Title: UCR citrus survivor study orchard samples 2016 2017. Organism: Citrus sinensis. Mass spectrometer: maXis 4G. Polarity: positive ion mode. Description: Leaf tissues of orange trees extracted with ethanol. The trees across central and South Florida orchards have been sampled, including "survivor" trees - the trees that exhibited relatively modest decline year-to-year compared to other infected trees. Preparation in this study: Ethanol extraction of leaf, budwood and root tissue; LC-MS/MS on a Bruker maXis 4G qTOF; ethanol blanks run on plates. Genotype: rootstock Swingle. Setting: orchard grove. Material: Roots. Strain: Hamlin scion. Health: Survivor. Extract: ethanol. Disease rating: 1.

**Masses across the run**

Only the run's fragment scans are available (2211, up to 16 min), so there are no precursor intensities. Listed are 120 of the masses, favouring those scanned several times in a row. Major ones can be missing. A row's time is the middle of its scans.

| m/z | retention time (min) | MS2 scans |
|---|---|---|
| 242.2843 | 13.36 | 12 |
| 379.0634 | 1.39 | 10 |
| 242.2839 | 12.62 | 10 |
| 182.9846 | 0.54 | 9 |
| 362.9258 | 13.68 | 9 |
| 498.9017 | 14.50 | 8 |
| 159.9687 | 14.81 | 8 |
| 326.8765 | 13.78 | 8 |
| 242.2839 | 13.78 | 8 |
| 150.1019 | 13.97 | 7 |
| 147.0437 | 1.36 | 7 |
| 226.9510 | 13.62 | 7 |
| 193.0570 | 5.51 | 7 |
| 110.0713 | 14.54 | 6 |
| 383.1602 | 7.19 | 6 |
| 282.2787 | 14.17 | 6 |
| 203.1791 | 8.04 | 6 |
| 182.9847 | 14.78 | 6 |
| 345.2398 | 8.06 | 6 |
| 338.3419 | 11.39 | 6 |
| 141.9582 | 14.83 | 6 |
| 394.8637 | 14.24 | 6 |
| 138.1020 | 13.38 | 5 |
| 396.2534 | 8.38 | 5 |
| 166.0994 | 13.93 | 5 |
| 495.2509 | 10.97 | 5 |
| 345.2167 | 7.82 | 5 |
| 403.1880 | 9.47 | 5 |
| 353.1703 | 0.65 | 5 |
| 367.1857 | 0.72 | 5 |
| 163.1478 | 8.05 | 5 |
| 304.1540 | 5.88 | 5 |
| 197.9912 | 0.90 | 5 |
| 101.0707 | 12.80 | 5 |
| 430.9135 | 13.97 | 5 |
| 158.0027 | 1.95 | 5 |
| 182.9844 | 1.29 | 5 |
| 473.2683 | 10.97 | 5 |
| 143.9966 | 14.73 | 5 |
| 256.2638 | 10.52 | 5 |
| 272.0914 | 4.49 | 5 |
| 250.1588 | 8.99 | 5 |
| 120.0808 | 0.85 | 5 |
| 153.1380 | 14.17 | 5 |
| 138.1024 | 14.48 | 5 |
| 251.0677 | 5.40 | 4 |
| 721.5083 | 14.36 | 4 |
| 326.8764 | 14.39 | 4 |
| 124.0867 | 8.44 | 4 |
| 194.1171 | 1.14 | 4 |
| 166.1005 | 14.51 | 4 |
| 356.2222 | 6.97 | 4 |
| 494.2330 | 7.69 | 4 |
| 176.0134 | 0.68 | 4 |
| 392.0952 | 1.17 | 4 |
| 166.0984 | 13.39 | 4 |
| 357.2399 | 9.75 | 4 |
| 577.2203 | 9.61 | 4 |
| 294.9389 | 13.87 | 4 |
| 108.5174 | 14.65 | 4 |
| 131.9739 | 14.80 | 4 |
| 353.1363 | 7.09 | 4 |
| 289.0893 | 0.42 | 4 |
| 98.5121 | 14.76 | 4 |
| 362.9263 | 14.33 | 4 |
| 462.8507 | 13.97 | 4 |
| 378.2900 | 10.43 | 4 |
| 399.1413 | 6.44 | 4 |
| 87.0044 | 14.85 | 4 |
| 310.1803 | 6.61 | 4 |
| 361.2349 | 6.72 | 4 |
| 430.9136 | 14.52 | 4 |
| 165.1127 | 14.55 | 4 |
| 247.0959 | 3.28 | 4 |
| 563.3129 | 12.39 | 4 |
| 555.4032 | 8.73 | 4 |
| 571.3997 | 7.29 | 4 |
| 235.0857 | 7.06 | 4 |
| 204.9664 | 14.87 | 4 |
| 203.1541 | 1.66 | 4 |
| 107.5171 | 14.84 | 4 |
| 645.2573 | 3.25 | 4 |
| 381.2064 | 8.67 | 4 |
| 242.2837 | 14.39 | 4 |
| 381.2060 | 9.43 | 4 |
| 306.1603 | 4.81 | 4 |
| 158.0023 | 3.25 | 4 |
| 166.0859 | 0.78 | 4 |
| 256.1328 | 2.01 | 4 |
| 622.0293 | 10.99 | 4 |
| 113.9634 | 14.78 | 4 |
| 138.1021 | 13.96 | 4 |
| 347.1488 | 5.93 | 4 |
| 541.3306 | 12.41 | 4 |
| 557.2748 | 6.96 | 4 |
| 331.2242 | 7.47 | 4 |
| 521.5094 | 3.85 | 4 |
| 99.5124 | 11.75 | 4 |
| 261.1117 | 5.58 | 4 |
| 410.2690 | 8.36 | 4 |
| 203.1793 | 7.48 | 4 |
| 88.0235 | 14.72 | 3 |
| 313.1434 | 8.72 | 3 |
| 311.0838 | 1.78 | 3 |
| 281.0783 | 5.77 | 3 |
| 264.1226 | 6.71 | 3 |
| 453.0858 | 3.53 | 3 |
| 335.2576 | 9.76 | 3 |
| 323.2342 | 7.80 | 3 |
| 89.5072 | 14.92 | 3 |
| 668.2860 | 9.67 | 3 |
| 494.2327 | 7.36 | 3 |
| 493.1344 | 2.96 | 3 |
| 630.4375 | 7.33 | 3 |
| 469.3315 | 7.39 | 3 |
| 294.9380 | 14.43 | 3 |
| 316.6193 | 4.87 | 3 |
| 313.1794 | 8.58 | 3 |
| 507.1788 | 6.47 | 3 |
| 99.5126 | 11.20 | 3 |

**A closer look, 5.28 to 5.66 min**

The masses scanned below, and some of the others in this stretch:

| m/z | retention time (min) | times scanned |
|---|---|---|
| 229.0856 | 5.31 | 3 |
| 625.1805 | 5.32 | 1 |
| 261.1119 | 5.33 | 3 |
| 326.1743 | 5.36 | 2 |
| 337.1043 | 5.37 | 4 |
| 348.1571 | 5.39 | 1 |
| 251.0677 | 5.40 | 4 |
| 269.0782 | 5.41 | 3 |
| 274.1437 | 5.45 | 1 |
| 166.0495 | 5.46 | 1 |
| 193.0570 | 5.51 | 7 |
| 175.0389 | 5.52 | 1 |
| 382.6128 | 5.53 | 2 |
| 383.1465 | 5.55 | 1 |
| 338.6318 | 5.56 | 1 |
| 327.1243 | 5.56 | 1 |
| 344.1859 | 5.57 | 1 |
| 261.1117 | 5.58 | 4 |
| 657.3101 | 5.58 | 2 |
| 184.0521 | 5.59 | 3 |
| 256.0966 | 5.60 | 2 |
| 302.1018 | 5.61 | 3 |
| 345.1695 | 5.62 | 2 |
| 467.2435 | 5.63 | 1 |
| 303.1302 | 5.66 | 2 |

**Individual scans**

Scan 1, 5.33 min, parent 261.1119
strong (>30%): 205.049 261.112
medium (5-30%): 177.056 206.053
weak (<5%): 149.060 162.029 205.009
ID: Likely formula C15H16O4 ([M+H]+, ion C15H17O4+). A better scan would help confirm this.
Assigned peaks: 205.049: C11H9O4+ (C4H8 lost) | 261.112: C15H17O4+ precursor

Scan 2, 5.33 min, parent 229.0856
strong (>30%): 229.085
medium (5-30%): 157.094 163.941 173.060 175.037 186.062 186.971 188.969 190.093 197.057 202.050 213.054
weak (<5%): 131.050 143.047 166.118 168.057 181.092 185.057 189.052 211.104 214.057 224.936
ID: Likely formula C14H12O3 ([M+H]+, ion C14H13O3+).

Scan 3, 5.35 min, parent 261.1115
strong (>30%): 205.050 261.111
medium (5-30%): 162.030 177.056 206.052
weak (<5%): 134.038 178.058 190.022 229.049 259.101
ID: Likely formula C15H16O4 ([M+H]+, ion C15H17O4+). A better scan would help confirm this.
Assigned peaks: 205.050: C11H9O4+ (C4H8 lost) | 261.111: C15H17O4+ precursor
Structure candidates for C15H16O4 [M+H]+, most likely first: 0.19 Peucenin, CC(C)=CCc1c(O)cc2oc(C)cc(=O)c2c1O | 0.05 Cc1cc(=O)c2c(O)c3c(cc2o1)OCC(C)CC3 | 0.76 other

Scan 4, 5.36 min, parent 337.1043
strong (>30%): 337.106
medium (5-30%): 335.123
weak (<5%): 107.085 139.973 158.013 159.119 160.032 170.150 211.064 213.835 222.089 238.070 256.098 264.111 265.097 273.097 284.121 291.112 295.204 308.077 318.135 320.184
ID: Ion formula C18H18NaO5+; adduct and structure open. Another ion of the same compound would help confirm this.

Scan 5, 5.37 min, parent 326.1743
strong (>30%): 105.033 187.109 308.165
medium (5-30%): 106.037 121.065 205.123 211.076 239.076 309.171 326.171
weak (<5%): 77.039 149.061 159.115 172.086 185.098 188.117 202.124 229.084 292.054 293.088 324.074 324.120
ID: Likely formula C20H23NO3 ([M+H]+, ion C20H24NO3+).
Assigned peaks: 105.033: C7H5O+ | 121.065: C8H9O+ | 205.123: C13H17O2+ | 211.076: C14H11O2+ | 229.084: C14H13O3+ (C6H11N lost) | 308.165: C20H22NO2+ (H2O lost) | 326.171: C20H24NO3+ precursor

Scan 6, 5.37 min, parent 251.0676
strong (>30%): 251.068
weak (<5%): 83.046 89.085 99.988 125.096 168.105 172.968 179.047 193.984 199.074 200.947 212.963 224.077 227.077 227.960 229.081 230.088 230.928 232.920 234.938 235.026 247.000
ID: Ion formula probably C14H12NaO3+. A better scan would help confirm this.

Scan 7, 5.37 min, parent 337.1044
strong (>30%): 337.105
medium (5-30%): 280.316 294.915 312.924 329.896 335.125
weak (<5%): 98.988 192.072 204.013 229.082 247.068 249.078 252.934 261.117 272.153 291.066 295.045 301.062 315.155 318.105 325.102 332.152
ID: Ion formula C18H18NaO5+; adduct and structure open. Another ion of the same compound would help confirm this.

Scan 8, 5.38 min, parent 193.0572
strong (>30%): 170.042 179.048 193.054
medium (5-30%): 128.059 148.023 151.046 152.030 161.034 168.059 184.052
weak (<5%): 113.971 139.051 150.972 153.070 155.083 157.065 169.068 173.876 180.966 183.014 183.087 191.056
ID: Likely calcium adduct ion: CaC6H17O2S+.

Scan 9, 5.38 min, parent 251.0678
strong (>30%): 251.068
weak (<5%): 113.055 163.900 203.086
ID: Ion formula probably C14H12NaO3+. A better scan would help confirm this.

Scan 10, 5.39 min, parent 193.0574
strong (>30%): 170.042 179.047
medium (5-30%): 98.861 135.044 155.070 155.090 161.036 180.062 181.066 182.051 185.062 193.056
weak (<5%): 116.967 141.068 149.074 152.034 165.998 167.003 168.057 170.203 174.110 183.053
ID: Likely calcium adduct ion: CaC6H17O2S+.

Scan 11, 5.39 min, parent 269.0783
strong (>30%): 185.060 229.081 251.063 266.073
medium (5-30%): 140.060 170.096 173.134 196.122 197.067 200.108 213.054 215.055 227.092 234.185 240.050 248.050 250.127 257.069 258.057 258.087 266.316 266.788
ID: Ion formula probably C14H14NaO4+. A better scan would help confirm this. Much of the strong signal is not assigned to this ion.

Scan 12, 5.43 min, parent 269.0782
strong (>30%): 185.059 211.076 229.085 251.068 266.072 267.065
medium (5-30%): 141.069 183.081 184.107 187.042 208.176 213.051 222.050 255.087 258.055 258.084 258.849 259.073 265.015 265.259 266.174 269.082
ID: Ion formula C14H14NaO4+; adduct and structure open. A better scan would help confirm this.

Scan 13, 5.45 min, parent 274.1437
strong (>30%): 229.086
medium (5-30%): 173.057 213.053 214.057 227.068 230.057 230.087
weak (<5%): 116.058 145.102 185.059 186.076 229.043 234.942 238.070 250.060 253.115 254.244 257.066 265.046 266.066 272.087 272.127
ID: Ion formula probably C16H20NO3+. A better scan would help confirm this.
Assigned peaks: 185.059: C12H9O2+ (C4H11NO lost) | 229.086: C14H13O3+ (C2H7N lost)

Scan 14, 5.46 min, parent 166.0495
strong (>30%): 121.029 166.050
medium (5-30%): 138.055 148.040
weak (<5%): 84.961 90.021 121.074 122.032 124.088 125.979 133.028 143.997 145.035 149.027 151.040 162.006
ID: Likely formula C8H7NO3 ([M+H]+, ion C8H8NO3+). A better scan would help confirm this.
Assigned peaks: 121.029: C7H5O2+ (CH3NO lost) | 138.055: C7H8NO2+ (CO lost) | 148.040: C8H6NO2+ (H2O lost) | 166.050: C8H8NO3+ precursor
Structure candidates for C8H7NO3 [M+H]+, most likely first: 0.19 6,7-dihydro-5H-furo[2,3-c]azepine-4,8-dione, O=C1CCNC(=O)c2occc21 | 0.10 3-hydroxy-2,3-dihydro-1H-indole-5,6-dione, O=C1C=C2NCC(O)C2=CC1=O | 0.06 7-hydroxy-6,7-dihydro-2H-cyclopenta[c]pyridine-1,5-dione, O=C1CC(O)c2c1cc[nH]c2=O | 0.65 other

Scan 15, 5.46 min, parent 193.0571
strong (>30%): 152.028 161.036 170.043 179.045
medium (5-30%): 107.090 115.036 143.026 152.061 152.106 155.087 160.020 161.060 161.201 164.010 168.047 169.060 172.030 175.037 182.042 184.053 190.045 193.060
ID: Likely calcium adduct ion: CaC6H17O2S+.

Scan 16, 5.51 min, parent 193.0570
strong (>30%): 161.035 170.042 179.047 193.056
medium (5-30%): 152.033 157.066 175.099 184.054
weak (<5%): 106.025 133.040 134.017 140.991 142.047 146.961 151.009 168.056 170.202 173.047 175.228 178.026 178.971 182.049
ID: Likely calcium adduct ion: CaC6H17O2S+.

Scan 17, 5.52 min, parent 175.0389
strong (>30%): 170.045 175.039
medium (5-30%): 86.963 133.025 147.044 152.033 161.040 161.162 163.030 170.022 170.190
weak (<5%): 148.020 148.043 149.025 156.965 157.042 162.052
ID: Ion formula probably C10H7O3+.

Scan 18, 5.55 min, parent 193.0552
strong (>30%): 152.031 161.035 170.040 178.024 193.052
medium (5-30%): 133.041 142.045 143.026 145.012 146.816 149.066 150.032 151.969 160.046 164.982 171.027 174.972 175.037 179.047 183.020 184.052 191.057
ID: Likely calcium adduct ion: CaC6H17O2S+.

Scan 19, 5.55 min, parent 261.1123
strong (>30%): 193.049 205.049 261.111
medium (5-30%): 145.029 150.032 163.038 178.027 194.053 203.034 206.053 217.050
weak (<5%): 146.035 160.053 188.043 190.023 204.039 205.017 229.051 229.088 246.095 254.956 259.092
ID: Ion formula C15H17O4+; adduct and structure open. Class: Coumarins and derivatives.
Assigned peaks: 145.029: C9H5O2+ | 163.038: C9H7O3+ (C6H10O lost) | 193.049: C10H9O4+ (C5H8 lost) | 203.034: C11H7O4+ (C4H10 lost) | 205.049: C11H9O4+ (C4H8 lost) | 217.050: C12H9O4+ (C3H8 lost) | 261.111: C15H17O4+ precursor

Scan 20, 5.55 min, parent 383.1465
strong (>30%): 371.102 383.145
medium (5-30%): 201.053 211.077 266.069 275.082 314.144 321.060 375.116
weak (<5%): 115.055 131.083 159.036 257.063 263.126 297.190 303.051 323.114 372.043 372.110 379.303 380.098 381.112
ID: Ion formula probably C20H24NaO6+. A better scan would help confirm this.

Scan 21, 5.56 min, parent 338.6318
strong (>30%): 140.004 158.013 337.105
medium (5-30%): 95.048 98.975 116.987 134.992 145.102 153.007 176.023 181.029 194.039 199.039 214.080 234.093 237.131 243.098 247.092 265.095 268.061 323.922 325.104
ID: No confident formula. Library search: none.

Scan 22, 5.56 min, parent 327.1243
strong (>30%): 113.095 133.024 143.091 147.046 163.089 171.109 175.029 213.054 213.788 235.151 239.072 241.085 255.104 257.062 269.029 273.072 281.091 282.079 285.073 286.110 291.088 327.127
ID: Ion formula probably C19H19O5+. A better scan would help confirm this. Much of the strong signal is not assigned to this ion.

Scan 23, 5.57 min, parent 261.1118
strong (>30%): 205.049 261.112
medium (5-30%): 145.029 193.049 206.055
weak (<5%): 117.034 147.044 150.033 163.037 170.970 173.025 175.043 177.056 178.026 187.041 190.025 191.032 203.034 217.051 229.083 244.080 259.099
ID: Ion formula C15H17O4+; adduct and structure open. Class: Coumarins and derivatives.
Assigned peaks: 145.029: C9H5O2+ | 147.044: C9H7O2+ | 193.049: C10H9O4+ (C5H8 lost) | 203.034: C11H7O4+ (C4H10 lost) | 205.049: C11H9O4+ (C4H8 lost) | 261.112: C15H17O4+ precursor

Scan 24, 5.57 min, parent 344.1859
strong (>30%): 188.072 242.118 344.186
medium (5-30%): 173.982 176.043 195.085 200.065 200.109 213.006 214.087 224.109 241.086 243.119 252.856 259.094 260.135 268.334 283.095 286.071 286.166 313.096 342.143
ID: Ion formula probably C20H26NO4+.
Assigned peaks: 188.072: C11H10NO2+ | 214.087: C13H12NO2+ | 241.086: C15H13O3+ | 242.118: C15H16NO2+ | 259.094: C15H15O4+ (C5H11N lost) | 344.186: C20H26NO4+ precursor

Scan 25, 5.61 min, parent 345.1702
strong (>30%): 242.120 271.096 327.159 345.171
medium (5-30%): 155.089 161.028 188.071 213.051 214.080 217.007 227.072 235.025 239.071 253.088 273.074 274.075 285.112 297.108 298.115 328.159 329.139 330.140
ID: Ion formula C20H25O5+; adduct and structure open.
Assigned peaks: 271.096: C16H15O4+ (C4H10O lost) | 273.074: C15H13O5+ (C5H12 lost) | 285.112: C17H17O4+ (C3H8O lost) | 327.159: C20H23O4+ (H2O lost) | 329.139: C19H21O5+ (CH4 lost) | 345.171: C20H25O5+ precursor
Structure candidates for C20H24O5 [M+H]+, most likely first: 0.13 Cc1oc2c3c(cc(O)c2c(=O)c1CCC(C)(C)O)OC(C)(C)C=C3 | 0.87 other

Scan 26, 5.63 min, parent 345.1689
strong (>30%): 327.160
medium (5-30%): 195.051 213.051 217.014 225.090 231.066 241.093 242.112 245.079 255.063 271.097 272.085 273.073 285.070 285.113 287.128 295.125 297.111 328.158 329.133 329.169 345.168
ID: Ion formula C20H25O5+; adduct and structure open.
Assigned peaks: 225.090: C15H13O2+ | 231.066: C13H11O4+ | 245.079: C14H13O4+ | 271.097: C16H15O4+ (C4H10O lost) | 273.073: C15H13O5+ (C5H12 lost) | 285.113: C17H17O4+ (C3H8O lost) | 287.128: C17H19O4+ (C3H6O lost) | 297.111: C18H17O4+ | 327.160: C20H23O4+ (H2O lost) | 345.168: C20H25O5+ precursor

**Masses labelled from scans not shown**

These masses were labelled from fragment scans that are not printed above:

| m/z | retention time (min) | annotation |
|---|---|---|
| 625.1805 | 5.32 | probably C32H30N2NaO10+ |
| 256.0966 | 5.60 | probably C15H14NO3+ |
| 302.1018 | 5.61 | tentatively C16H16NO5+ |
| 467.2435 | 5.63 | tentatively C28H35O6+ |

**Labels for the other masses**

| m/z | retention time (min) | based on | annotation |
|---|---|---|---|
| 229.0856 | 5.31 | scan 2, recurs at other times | probably C14H12O3 [M+H]+ (perhaps background, or a peak's tail) |
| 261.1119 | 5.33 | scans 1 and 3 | probably C15H16O4 [M+H]+ |
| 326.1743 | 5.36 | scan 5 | probably C20H23NO3 [M+H]+ |
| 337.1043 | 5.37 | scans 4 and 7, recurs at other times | probably C18H18NaO5+ (perhaps background, or a peak's tail) |
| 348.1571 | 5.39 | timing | probably [M+Na]+ of the molecule that gives 326.1743 (C20H23NO3) |
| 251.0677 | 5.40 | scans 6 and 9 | tentatively C14H12NaO3+ |
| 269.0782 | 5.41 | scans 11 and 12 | tentatively C14H14NaO4+ (the spectrum may be mixed) |
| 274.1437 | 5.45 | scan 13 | tentatively C16H20NO3+ |
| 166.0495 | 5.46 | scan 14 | probably C8H7NO3 [M+H]+ |
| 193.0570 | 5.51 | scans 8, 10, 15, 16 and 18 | probably a calcium adduct ion |
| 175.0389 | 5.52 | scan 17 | tentatively C10H7O3+ |
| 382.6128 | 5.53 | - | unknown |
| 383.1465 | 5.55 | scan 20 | tentatively C20H24NaO6+ |
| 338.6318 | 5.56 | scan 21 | unknown |
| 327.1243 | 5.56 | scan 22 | tentatively C19H19O5+ (the spectrum may be mixed) |
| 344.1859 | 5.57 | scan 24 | tentatively C20H26NO4+ |
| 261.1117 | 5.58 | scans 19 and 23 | C15H17O4+ |
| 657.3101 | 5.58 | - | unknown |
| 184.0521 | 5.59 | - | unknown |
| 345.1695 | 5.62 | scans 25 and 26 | C20H25O5+ |
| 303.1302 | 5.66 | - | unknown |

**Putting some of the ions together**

- At 5.36 min, 2 masses probably come from one molecule, C20H23NO3: 326.1743 [M+H]+ and 348.1571 [M+Na]+.